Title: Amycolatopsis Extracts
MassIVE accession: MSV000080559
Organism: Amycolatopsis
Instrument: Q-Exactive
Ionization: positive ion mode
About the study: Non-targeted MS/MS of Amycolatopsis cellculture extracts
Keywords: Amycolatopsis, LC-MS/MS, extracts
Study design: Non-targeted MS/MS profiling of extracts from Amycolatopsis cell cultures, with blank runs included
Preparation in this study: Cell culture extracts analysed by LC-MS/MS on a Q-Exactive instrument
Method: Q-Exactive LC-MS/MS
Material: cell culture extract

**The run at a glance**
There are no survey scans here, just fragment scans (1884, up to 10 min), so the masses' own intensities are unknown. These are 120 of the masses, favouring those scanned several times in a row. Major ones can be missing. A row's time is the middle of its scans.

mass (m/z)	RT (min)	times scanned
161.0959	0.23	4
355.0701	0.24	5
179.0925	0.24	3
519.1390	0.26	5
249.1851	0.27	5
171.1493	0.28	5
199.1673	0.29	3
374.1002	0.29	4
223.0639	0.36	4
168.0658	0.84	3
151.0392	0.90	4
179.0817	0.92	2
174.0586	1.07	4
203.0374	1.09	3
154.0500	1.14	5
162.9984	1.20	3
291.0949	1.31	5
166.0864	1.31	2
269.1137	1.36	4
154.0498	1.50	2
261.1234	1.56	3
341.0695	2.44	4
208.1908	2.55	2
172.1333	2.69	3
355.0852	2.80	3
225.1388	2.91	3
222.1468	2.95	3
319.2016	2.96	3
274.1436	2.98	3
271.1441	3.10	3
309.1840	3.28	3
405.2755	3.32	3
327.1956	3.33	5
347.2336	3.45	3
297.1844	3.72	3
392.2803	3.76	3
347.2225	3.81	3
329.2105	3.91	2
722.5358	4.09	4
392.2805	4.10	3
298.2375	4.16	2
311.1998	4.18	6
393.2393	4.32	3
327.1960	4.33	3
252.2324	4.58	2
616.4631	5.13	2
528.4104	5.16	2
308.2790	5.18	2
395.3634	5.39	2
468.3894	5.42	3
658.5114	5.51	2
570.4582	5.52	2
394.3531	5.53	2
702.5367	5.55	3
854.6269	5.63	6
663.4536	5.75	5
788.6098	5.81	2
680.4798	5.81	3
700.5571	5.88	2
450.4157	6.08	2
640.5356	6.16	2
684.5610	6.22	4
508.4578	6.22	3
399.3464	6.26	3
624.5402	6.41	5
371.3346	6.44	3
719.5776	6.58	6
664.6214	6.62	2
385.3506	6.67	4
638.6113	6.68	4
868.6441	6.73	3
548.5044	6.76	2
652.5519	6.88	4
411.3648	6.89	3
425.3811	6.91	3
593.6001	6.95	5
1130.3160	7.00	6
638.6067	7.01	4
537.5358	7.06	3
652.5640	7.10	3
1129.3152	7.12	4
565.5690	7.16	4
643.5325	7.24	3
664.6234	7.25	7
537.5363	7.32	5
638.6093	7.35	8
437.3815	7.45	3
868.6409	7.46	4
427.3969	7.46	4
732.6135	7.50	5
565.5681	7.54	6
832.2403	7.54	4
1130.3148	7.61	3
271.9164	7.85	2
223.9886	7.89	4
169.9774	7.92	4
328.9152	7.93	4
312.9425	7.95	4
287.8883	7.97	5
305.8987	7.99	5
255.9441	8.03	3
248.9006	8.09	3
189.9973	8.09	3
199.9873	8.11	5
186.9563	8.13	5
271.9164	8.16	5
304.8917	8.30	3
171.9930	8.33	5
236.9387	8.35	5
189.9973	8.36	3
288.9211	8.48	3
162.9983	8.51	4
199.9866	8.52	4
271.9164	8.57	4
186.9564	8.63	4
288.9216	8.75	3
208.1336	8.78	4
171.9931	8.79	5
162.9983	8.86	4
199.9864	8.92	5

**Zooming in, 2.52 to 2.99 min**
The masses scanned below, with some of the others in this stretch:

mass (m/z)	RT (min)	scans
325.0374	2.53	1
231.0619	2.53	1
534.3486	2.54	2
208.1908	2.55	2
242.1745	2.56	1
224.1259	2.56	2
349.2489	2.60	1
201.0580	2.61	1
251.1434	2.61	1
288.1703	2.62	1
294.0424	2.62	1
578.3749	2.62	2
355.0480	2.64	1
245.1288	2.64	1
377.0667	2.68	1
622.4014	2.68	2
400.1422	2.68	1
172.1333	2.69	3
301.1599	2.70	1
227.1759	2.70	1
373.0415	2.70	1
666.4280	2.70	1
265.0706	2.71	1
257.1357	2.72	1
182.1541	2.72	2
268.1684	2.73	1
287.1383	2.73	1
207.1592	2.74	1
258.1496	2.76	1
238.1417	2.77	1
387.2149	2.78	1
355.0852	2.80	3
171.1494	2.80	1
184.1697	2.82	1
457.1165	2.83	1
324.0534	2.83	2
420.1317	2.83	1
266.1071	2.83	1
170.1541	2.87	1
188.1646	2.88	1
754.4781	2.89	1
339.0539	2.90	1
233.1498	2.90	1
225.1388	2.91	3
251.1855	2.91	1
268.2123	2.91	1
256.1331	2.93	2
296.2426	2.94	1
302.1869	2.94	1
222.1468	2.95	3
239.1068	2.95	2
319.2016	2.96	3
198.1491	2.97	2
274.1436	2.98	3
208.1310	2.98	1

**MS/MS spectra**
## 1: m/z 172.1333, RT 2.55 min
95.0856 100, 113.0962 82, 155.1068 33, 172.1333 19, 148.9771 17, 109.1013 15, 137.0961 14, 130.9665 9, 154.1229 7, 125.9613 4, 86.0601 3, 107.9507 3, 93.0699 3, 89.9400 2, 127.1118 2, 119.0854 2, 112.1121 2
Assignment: Ion formula C9H18NO2+; adduct and structure open.
Peaks:
95.0856: C7H11+ (loss of C2H7NO2)
109.1013: C8H13+ (loss of CH5NO2)
113.0962: C7H13O+ (loss of C2H5NO)
137.0961: C9H13O+ (loss of H2O + NH3)
154.1229: C9H16NO+ (loss of H2O)
155.1068: C9H15O2+ (loss of NH3)
172.1333: C9H18NO2+ precursor

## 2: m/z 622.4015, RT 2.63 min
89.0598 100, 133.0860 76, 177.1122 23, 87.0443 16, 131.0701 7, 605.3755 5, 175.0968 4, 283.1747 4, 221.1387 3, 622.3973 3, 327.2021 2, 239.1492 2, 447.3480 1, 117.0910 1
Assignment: Ion C27H60NO14+, likely [M+NH4]+ of C27H56O14; structure open.
Peaks:
87.0443: C4H7O2+
89.0598: C4H9O2+
131.0701: C6H11O3+
133.0860: C6H13O3+
175.0968: C8H15O4+
177.1122: C8H17O4+
605.3755: C27H57O14+ (loss of NH3)
622.3973: C27H60NO14+ precursor

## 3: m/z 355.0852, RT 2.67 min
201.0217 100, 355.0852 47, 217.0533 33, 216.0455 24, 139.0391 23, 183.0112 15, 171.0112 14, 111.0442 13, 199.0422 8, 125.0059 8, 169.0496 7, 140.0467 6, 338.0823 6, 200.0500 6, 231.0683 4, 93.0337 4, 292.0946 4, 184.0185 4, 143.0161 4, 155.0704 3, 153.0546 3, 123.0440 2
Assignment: Tentative composition C12H19O12+. May be an in-source fragment.

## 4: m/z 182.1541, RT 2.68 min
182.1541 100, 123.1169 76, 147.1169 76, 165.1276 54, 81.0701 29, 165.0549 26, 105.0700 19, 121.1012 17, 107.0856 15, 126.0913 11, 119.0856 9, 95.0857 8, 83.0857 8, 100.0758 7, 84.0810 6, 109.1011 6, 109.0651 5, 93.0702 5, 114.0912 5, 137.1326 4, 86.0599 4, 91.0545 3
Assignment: Ion formula C11H20NO+; adduct and structure open. May be an in-source fragment.
Peaks:
81.0701: C6H9+
83.0857: C6H11+ (loss of C5H9NO)
84.0810: C5H10N+ (loss of C6H10O)
86.0599: C4H8NO+ (loss of C7H12)
93.0702: C7H9+ (loss of C4H11NO)
95.0857: C7H11+ (loss of C4H9NO)
100.0758: C5H10NO+ (loss of C6H10)
105.0700: C8H9+
107.0856: C8H11+ (loss of C3H9NO)
109.0651: C7H9O+ (loss of C4H11N)
109.1011: C8H13+ (loss of C3H7NO)
114.0912: C6H12NO+ (loss of C5H8)
119.0856: C9H11+
121.1012: C9H13+ (loss of C2H7NO)
123.1169: C9H15+ (loss of C2H5NO)
126.0913: C7H12NO+ (loss of C4H8)
137.1326: C10H17+ (loss of CH3NO)
147.1169: C11H15+ (loss of H2O + NH3)
165.1276: C11H17O+ (loss of NH3)
182.1541: C11H20NO+ precursor

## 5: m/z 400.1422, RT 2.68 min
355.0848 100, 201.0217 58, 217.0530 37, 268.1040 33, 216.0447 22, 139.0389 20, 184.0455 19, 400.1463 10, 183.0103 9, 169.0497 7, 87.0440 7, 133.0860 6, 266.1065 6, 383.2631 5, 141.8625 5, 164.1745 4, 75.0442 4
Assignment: Precursor loses C2H7N to 355.0848. Fragments with one fitting formula: 87.0440 C4H7O2+.

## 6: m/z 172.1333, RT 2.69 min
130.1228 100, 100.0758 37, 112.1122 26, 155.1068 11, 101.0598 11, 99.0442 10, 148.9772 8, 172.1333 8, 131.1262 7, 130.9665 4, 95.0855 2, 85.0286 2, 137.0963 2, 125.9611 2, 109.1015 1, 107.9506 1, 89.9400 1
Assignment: Ion C9H18NO2+, likely [M+H]+ of C9H17NO2; structure open.
Peaks:
99.0442: C5H7O2+ (loss of C4H11N)
100.0758: C5H10NO+ (loss of C4H8O)
101.0598: C5H9O2+ (loss of C4H9N)
112.1122: C7H14N+ (loss of C2H4O2)
130.1228: C7H16NO+ (loss of C2H2O)
155.1068: C9H15O2+ (loss of NH3)
172.1333: C9H18NO2+ precursor

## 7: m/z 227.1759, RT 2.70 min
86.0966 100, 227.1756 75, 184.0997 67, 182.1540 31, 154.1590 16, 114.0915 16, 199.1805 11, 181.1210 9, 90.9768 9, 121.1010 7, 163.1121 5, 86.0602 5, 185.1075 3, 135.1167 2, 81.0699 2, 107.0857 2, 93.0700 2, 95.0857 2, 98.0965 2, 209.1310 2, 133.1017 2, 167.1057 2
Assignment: Ion C12H23N2O2+, likely [M+H]+ of C12H22N2O2; structure open.
Peaks:
86.0602: C4H8NO+
86.0966: C5H12N+
114.0915: C6H12NO+
121.1010: C9H13+
154.1590: C10H20N+ (loss of C2H3NO2)
163.1121: C11H15O+
182.1540: C11H20NO+ (loss of CH3NO)
199.1805: C11H23N2O+ (loss of CO)
227.1756: C12H23N2O2+ precursor
Possible structures (probability):
Cyclo(L-leucyl-leucyl), CC(C)CC1NC(=O)C(CC(C)C)NC1=O as [M+H]+ 0.45
Cyclo-(Leu-Ile), CCC(C)C1N=C(O)C(CC(C)C)N=C1O as [M+H]+ 0.08
cyclo(L-isoleucyl-isoleucyl), CCC(C)C1NC(=O)C(C(C)CC)NC1=O as [M+H]+ 0.05
Leucylleucine, CC(C)CC(N)C(=O)NC(CC(C)C)C(=O)O as [M+H-H2O]+ 0.04
none of these 0.38

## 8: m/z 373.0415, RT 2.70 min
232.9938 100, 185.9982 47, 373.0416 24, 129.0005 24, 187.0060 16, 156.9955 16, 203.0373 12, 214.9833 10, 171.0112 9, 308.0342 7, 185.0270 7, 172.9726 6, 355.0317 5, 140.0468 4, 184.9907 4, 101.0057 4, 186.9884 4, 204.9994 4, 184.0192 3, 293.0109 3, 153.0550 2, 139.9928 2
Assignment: Formula candidates: C15H17O7S2+, score 0.11.

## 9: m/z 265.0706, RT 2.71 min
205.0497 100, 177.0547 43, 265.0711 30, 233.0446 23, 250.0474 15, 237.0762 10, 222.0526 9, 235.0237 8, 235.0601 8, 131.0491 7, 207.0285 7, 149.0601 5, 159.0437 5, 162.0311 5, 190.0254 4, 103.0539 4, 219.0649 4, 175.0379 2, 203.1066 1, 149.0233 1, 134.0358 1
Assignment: Ion C13H13O6+, likely [M+H]+ of C13H12O6; structure open.
Peaks:
103.0539: C8H7+
131.0491: C9H7O+
149.0601: C9H9O2+
159.0437: C10H7O2+
177.0547: C10H9O3+ (loss of C3H4O3)
205.0497: C11H9O4+ (loss of C2H4O2)
207.0285: C10H7O5+ (loss of C3H6O)
219.0649: C12H11O4+ (loss of CH2O2)
233.0446: C12H9O5+ (loss of CH4O)
235.0237: C11H7O6+ (loss of C2H6)
235.0601: C12H11O5+ (loss of CH2O)
237.0762: C12H13O5+ (loss of CO)
250.0474: C12H10O6+•
265.0711: C13H13O6+ precursor

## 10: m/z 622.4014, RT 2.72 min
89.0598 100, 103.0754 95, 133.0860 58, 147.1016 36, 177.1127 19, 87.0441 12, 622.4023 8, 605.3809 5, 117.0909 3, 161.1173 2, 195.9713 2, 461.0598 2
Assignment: [M+NH4]+ of C27H56O14; best candidate, uncertain: COCCOCCOCCOCCOCCOCCOCCOCCOCCOCCOCCOCCOCCO.
Peaks:
87.0441: C4H7O2+
89.0598: C4H9O2+
103.0754: C5H11O2+
133.0860: C6H13O3+
147.1016: C7H15O3+
177.1127: C8H17O4+
622.4023: C27H60NO14+ precursor
Possible structures for C27H56O14 [M+NH4]+ (probability):
COCCOCCOCCOCCOCCOCCOCCOCCOCCOCCOCCOCCOCCO 0.65
none of these 0.35

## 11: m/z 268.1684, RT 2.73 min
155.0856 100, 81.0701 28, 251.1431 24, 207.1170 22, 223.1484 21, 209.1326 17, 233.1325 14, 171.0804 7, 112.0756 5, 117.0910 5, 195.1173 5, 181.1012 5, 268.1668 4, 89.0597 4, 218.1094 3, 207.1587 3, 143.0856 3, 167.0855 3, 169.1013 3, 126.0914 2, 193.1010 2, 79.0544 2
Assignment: Tentative composition C18H22NO+.
Peaks:
81.0701: C6H9+
112.0756: C6H10NO+
155.0856: C12H11+
171.0804: C12H11O+ (loss of C6H11N)
181.1012: C14H13+ (loss of C4H9NO)
195.1173: C15H15+ (loss of C3H7NO)
207.1170: C16H15+ (loss of C2H7NO)
209.1326: C16H17+ (loss of C2H5NO)
223.1484: C17H19+ (loss of CH3NO)
233.1325: C18H17+ (loss of H2O + NH3)
251.1431: C18H19O+ (loss of NH3)
268.1668: C18H22NO+ precursor

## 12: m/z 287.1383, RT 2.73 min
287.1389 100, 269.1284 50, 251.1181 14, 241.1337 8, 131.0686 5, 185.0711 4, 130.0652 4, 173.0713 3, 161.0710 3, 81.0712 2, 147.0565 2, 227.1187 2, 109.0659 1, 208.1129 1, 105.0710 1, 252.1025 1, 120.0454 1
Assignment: Ion C16H19N2O3+, likely [M+H]+ of C16H18N2O3; structure open.
Peaks:
130.0652: C9H8N+
161.0710: C9H9N2O+
173.0713: C10H9N2O+
185.0711: C11H9N2O+
241.1337: C15H17N2O+ (loss of CH2O2)
251.1181: C16H15N2O+ (loss of 2 H2O)
269.1284: C16H17N2O2+ (loss of H2O)
287.1389: C16H19N2O3+ precursor

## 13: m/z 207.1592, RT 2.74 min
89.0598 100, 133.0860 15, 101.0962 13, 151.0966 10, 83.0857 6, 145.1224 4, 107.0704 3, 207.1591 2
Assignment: [M+H]+ of C10H22O4: Triethylene glycol monobutyl ether, CCCCOCCOCCOCCO.
Peaks:
83.0857: C6H11+
89.0598: C4H9O2+ from *CCOCCO
101.0962: C6H13O+ from *CCOCCCC
133.0860: C6H13O3+ from *CCOCCOCCO
151.0966: C6H15O4+ from *OCCOCCOCCO
207.1591: C10H23O4+ precursor
Possible structures for C10H22O4 [M+H]+ (probability):
Triethylene glycol monobutyl ether, CCCCOCCOCCOCCO 0.98
none of these 0.02

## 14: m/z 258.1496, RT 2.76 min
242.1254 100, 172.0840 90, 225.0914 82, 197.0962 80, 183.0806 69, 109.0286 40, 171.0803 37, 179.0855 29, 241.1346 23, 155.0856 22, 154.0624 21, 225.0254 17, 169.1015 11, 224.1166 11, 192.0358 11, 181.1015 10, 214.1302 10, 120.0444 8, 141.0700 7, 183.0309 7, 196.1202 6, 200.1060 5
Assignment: Tentative composition C16H20NO2+. This scan alone may not settle the call. Much of the strong signal is not assigned to this ion.

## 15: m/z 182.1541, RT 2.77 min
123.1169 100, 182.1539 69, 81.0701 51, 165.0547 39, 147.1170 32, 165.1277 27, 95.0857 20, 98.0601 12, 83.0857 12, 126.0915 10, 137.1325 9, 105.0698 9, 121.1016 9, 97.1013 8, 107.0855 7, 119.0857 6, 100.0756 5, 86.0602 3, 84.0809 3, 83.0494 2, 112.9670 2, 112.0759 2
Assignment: Ion formula C11H20NO+; adduct and structure open.
Peaks:
81.0701: C6H9+
83.0857: C6H11+ (loss of C5H9NO)
95.0857: C7H11+ (loss of C4H9NO)
97.1013: C7H13+ (loss of C4H7NO)
98.0601: C5H8NO+ (loss of C6H12)
100.0756: C5H10NO+ (loss of C6H10)
105.0698: C8H9+
107.0855: C8H11+ (loss of C3H9NO)
119.0857: C9H11+
121.1016: C9H13+ (loss of C2H7NO)
123.1169: C9H15+ (loss of C2H5NO)
126.0915: C7H12NO+ (loss of C4H8)
137.1325: C10H17+ (loss of CH3NO)
147.1170: C11H15+ (loss of H2O + NH3)
165.1277: C11H17O+ (loss of NH3)
182.1539: C11H20NO+ precursor

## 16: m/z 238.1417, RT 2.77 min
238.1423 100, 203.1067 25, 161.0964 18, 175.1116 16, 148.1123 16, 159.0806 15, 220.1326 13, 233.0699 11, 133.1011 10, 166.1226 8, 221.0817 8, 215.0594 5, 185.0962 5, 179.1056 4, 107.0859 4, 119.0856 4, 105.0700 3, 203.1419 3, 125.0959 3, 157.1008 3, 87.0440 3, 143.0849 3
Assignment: Tentative composition C11H21NNaO3+. This ion alone may not settle the call.

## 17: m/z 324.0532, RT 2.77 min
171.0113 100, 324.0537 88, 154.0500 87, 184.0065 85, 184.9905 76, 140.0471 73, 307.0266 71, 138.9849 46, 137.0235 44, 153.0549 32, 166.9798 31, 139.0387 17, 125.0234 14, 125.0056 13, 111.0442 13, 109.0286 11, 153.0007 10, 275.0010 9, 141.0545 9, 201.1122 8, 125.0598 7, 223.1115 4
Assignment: Ion C14H14NO6S+, likely [M+H]+ of C14H13NO6S; structure open.
Peaks:
109.0286: C6H5O2+
111.0442: C6H7O2+
125.0056: C6H5OS+
125.0234: C6H5O3+
125.0598: C7H9O2+
137.0235: C7H5O3+
139.0387: C7H7O3+
140.0471: C7H8O3+•
141.0545: C7H9O3+
153.0007: C7H5O2S+
153.0549: C8H9O3+
154.0500: C7H8NO3+
171.0113: C7H7O3S+
184.0065: C7H6NO3S+
184.9905: C7H5O4S+
275.0010: C13H7O5S+
307.0266: C14H11O6S+ (loss of NH3)
324.0537: C14H14NO6S+ precursor

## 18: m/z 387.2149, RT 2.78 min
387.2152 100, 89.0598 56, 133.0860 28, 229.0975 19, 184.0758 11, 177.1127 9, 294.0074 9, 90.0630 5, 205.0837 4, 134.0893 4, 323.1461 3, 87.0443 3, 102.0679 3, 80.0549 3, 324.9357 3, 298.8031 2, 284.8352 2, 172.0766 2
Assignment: Fragments with one fitting formula: 89.0598 C4H9O2+, 87.0443 C4H7O2+. Commonly read as 89.0598 (polyethylene glycol unit), though other structures fit.

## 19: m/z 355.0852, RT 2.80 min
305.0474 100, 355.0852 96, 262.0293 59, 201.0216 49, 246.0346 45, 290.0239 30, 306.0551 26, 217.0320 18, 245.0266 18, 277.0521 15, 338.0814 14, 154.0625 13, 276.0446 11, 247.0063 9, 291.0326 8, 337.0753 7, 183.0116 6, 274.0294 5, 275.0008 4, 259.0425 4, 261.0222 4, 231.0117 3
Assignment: Formula candidates: C16H19O7S+, score 0.43; C17H15N4O3S+, score 0.10.

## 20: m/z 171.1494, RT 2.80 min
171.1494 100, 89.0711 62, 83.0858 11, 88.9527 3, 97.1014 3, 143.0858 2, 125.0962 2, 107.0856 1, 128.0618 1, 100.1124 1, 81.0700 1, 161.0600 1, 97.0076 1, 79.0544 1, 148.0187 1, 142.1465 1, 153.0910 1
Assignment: Ion C9H19N2O+, likely [M+H]+ of C9H18N2O; structure open.
Peaks:
83.0858: C6H11+ (loss of C3H8N2O)
89.0711: C3H9N2O+ (loss of C6H10)
97.1014: C7H13+ (loss of C2H6N2O)
171.1494: C9H19N2O+ precursor
Possible structures for C9H18N2O [M+H]+ (probability):
2-amino-N-cyclohexylpropanamide, CC(N)C(=O)NC1CCCCC1 0.08
2-(methylamino)-N-(1-methylcyclopentyl)acetamide, CNCC(=O)NC1(C)CCCC1 0.04
1-Cyclohexyl-3-ethylurea, CCNC(=O)NC1CCCCC1 0.04
none of these 0.84

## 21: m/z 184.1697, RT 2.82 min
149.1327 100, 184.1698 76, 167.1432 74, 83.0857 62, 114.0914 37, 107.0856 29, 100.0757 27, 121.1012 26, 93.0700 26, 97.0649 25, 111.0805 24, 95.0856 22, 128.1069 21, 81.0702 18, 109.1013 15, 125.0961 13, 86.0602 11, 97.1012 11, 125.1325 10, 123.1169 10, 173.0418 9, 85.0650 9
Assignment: Ion formula C11H22NO+; adduct and structure open.
Peaks:
81.0702: C6H9+
83.0857: C6H11+
85.0650: C5H9O+ (loss of C6H13N)
86.0602: C4H8NO+ (loss of C7H14)
93.0700: C7H9+
95.0856: C7H11+ (loss of C4H11NO)
97.0649: C6H9O+ (loss of C5H13N)
97.1012: C7H13+ (loss of C4H9NO)
100.0757: C5H10NO+ (loss of C6H12)
107.0856: C8H11+
109.1013: C8H13+ (loss of C3H9NO)
111.0805: C7H11O+ (loss of C4H11N)
114.0914: C6H12NO+ (loss of C5H10)
121.1012: C9H13+
123.1169: C9H15+ (loss of C2H7NO)
125.0961: C8H13O+ (loss of C3H9N)
125.1325: C9H17+ (loss of C2H5NO)
128.1069: C7H14NO+ (loss of C4H8)
149.1327: C11H17+ (loss of H2O + NH3)
167.1432: C11H19O+ (loss of NH3)
184.1698: C11H22NO+ precursor
Possible structures for C11H23NO2 [M+H-H2O]+ (probability):
3-hydroxyundecanamide, CCCCCCCCC(O)CC(N)=O 0.05
none of these 0.95

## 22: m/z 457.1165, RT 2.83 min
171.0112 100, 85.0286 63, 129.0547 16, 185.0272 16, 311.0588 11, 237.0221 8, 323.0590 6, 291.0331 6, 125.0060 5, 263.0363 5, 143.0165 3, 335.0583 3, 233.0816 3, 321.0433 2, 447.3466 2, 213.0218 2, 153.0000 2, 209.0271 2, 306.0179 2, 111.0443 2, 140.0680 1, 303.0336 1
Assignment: Formula candidates: C20H25O10S+, score 0.38. Precursor loses C6H10O4 to 311.0588. Fragments with one fitting formula: 85.0286 C4H5O2+.

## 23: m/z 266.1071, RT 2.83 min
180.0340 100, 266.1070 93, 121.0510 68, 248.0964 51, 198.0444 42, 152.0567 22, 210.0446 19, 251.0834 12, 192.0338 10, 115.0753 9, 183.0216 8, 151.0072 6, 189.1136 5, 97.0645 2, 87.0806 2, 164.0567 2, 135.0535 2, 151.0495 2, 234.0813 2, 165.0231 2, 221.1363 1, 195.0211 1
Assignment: Ion C11H16N5OS+, likely [M+H]+ of C11H15N5OS; structure open.
Peaks:
121.0510: C5H5N4+
151.0072: C5H3N4S+
152.0567: C5H6N5O+
180.0340: C6H6N5S+ (loss of C5H10O)
189.1136: C10H13N4+ (loss of CH3NOS)
192.0338: C7H6N5S+ (loss of C4H10O)
198.0444: C6H8N5OS+ (loss of C5H8)
210.0446: C7H8N5OS+ (loss of C4H8)
248.0964: C11H14N5S+ (loss of H2O)
251.0834: C10H13N5OS+•
266.1070: C11H16N5OS+ precursor
Possible structures for C11H15N5OS [M+H]+ (probability):
CC(C)=CCNc1nc(S(C)=O)nc2nc[nH]c12 (in silico) 0.21
none of these 0.79

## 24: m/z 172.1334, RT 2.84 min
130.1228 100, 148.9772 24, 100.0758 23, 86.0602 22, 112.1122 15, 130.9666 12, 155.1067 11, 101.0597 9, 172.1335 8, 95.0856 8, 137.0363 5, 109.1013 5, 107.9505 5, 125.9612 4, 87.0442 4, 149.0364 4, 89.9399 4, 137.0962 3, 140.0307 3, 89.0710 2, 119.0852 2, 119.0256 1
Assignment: Ion C9H18NO2+, likely [M+H]+ of C9H17NO2; structure open.
Peaks:
86.0602: C4H8NO+ (loss of C5H10O)
87.0442: C4H7O2+ (loss of C5H11N)
95.0856: C7H11+ (loss of C2H7NO2)
100.0758: C5H10NO+ (loss of C4H8O)
101.0597: C5H9O2+ (loss of C4H9N)
109.1013: C8H13+ (loss of CH5NO2)
112.1122: C7H14N+ (loss of C2H4O2)
130.1228: C7H16NO+ (loss of C2H2O)
155.1067: C9H15O2+ (loss of NH3)
172.1335: C9H18NO2+ precursor

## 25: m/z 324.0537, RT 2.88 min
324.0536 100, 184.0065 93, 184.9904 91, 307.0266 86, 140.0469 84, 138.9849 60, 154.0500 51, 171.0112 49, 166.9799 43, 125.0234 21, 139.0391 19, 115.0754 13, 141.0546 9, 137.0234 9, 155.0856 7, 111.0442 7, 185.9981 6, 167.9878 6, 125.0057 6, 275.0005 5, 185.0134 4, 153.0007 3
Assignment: Ion C14H14NO6S+, likely [M+H]+ of C14H13NO6S; structure open.
Peaks:
111.0442: C6H7O2+
125.0057: C6H5OS+
125.0234: C6H5O3+
137.0234: C7H5O3+
139.0391: C7H7O3+
140.0469: C7H8O3+•
141.0546: C7H9O3+
154.0500: C7H8NO3+
155.0856: C12H11+
171.0112: C7H7O3S+
184.0065: C7H6NO3S+
184.9904: C7H5O4S+
275.0005: C13H7O5S+
307.0266: C14H11O6S+ (loss of NH3)
324.0536: C14H14NO6S+ precursor

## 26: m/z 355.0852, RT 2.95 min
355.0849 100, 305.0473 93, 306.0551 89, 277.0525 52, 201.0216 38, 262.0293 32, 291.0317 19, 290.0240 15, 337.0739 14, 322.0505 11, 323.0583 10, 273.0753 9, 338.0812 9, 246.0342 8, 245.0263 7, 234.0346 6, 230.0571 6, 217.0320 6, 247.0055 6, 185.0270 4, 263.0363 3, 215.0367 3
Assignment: Formula candidates: C16H19O7S+, score 0.85. If right, neutral C16H18O7S, [M+H]+. Under C16H19O7S+: fragment formulas: 337.0739 C16H17O6S+, 323.0583 C15H15O6S+, 305.0473 C15H13O5S+, 291.0317 C14H11O5S+, 277.0525 C14H13O4S+, 273.0753 C15H13O5+, 245.0263 C13H9O3S+, 217.0320 C12H9O2S+, 201.0216 C8H9O4S+, 185.0270 C8H9O3S+. Precursor loses H2O to 337.0739, CH4O to 323.0583.

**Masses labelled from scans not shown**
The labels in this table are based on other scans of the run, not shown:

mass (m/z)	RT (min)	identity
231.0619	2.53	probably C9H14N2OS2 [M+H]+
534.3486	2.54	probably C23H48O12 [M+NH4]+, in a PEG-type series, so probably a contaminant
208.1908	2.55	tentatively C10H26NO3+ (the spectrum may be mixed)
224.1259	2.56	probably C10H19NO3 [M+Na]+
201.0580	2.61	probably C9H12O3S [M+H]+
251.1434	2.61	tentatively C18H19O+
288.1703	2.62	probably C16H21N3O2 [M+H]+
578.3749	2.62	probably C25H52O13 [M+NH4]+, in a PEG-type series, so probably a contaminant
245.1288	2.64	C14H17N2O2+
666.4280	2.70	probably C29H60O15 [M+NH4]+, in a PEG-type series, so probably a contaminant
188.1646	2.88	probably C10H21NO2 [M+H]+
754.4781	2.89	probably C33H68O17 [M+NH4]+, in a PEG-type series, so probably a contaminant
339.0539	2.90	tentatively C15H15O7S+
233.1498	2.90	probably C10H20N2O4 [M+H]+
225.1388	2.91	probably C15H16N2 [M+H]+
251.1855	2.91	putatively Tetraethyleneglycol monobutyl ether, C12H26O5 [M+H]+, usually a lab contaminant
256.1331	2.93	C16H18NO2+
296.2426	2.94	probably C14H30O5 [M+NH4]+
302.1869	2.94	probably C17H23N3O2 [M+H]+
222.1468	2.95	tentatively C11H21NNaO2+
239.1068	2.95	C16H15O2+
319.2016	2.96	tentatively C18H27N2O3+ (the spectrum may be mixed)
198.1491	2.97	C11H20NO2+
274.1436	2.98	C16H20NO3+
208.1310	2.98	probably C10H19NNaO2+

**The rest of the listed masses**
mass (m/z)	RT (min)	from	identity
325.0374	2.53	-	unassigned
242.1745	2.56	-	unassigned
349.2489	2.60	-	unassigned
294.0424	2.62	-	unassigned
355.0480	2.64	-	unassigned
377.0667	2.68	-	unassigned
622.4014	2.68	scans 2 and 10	tentatively COCCOCCOCCOCCOCCOCCOCCOCCOCCOCCOCCOCCOCCO, C27H56O14 [M+NH4]+, usually a lab contaminant
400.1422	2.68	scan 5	unassigned
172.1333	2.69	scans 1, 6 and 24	probably C9H17NO2 [M+H]+
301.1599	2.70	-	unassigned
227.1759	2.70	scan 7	probably C12H22N2O2 [M+H]+
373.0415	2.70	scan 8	unassigned
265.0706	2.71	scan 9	probably C13H12O6 [M+H]+
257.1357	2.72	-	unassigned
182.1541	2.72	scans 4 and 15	C11H20NO+
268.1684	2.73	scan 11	tentatively C18H22NO+
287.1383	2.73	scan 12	probably C16H18N2O3 [M+H]+
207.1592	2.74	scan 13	Triethylene glycol monobutyl ether, C10H22O4 [M+H]+, usually a lab contaminant
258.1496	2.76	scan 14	tentatively C16H20NO2+ (the spectrum may be mixed)
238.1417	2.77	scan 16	tentatively C11H21NNaO3+
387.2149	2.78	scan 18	unassigned
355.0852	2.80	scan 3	tentatively C12H19O12+
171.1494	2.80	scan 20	probably C9H18N2O [M+H]+
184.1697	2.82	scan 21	C11H22NO+
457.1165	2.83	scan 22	unassigned
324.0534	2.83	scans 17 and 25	probably C14H13NO6S [M+H]+
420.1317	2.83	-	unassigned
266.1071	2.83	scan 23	probably C11H15N5OS [M+H]+
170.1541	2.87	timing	probably [M+H-H2O]+ of the molecule that gives 188.1646 (C10H21NO2)
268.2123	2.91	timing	probably [M+NH4]+ of the molecule that gives 251.1855 (putatively Tetraethyleneglycol monobutyl ether), usually a lab contaminant

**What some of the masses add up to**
- At 2.88 min, 2 masses probably come from one molecule, C10H21NO2: 188.1646 [M+H]+ and 170.1541 [M+H-H2O]+.
- At 2.91 min, 2 masses probably come from one molecule, putatively Tetraethyleneglycol monobutyl ether (C12H26O5), usually a lab contaminant: 251.1855 [M+H]+ and 268.2123 [M+NH4]+.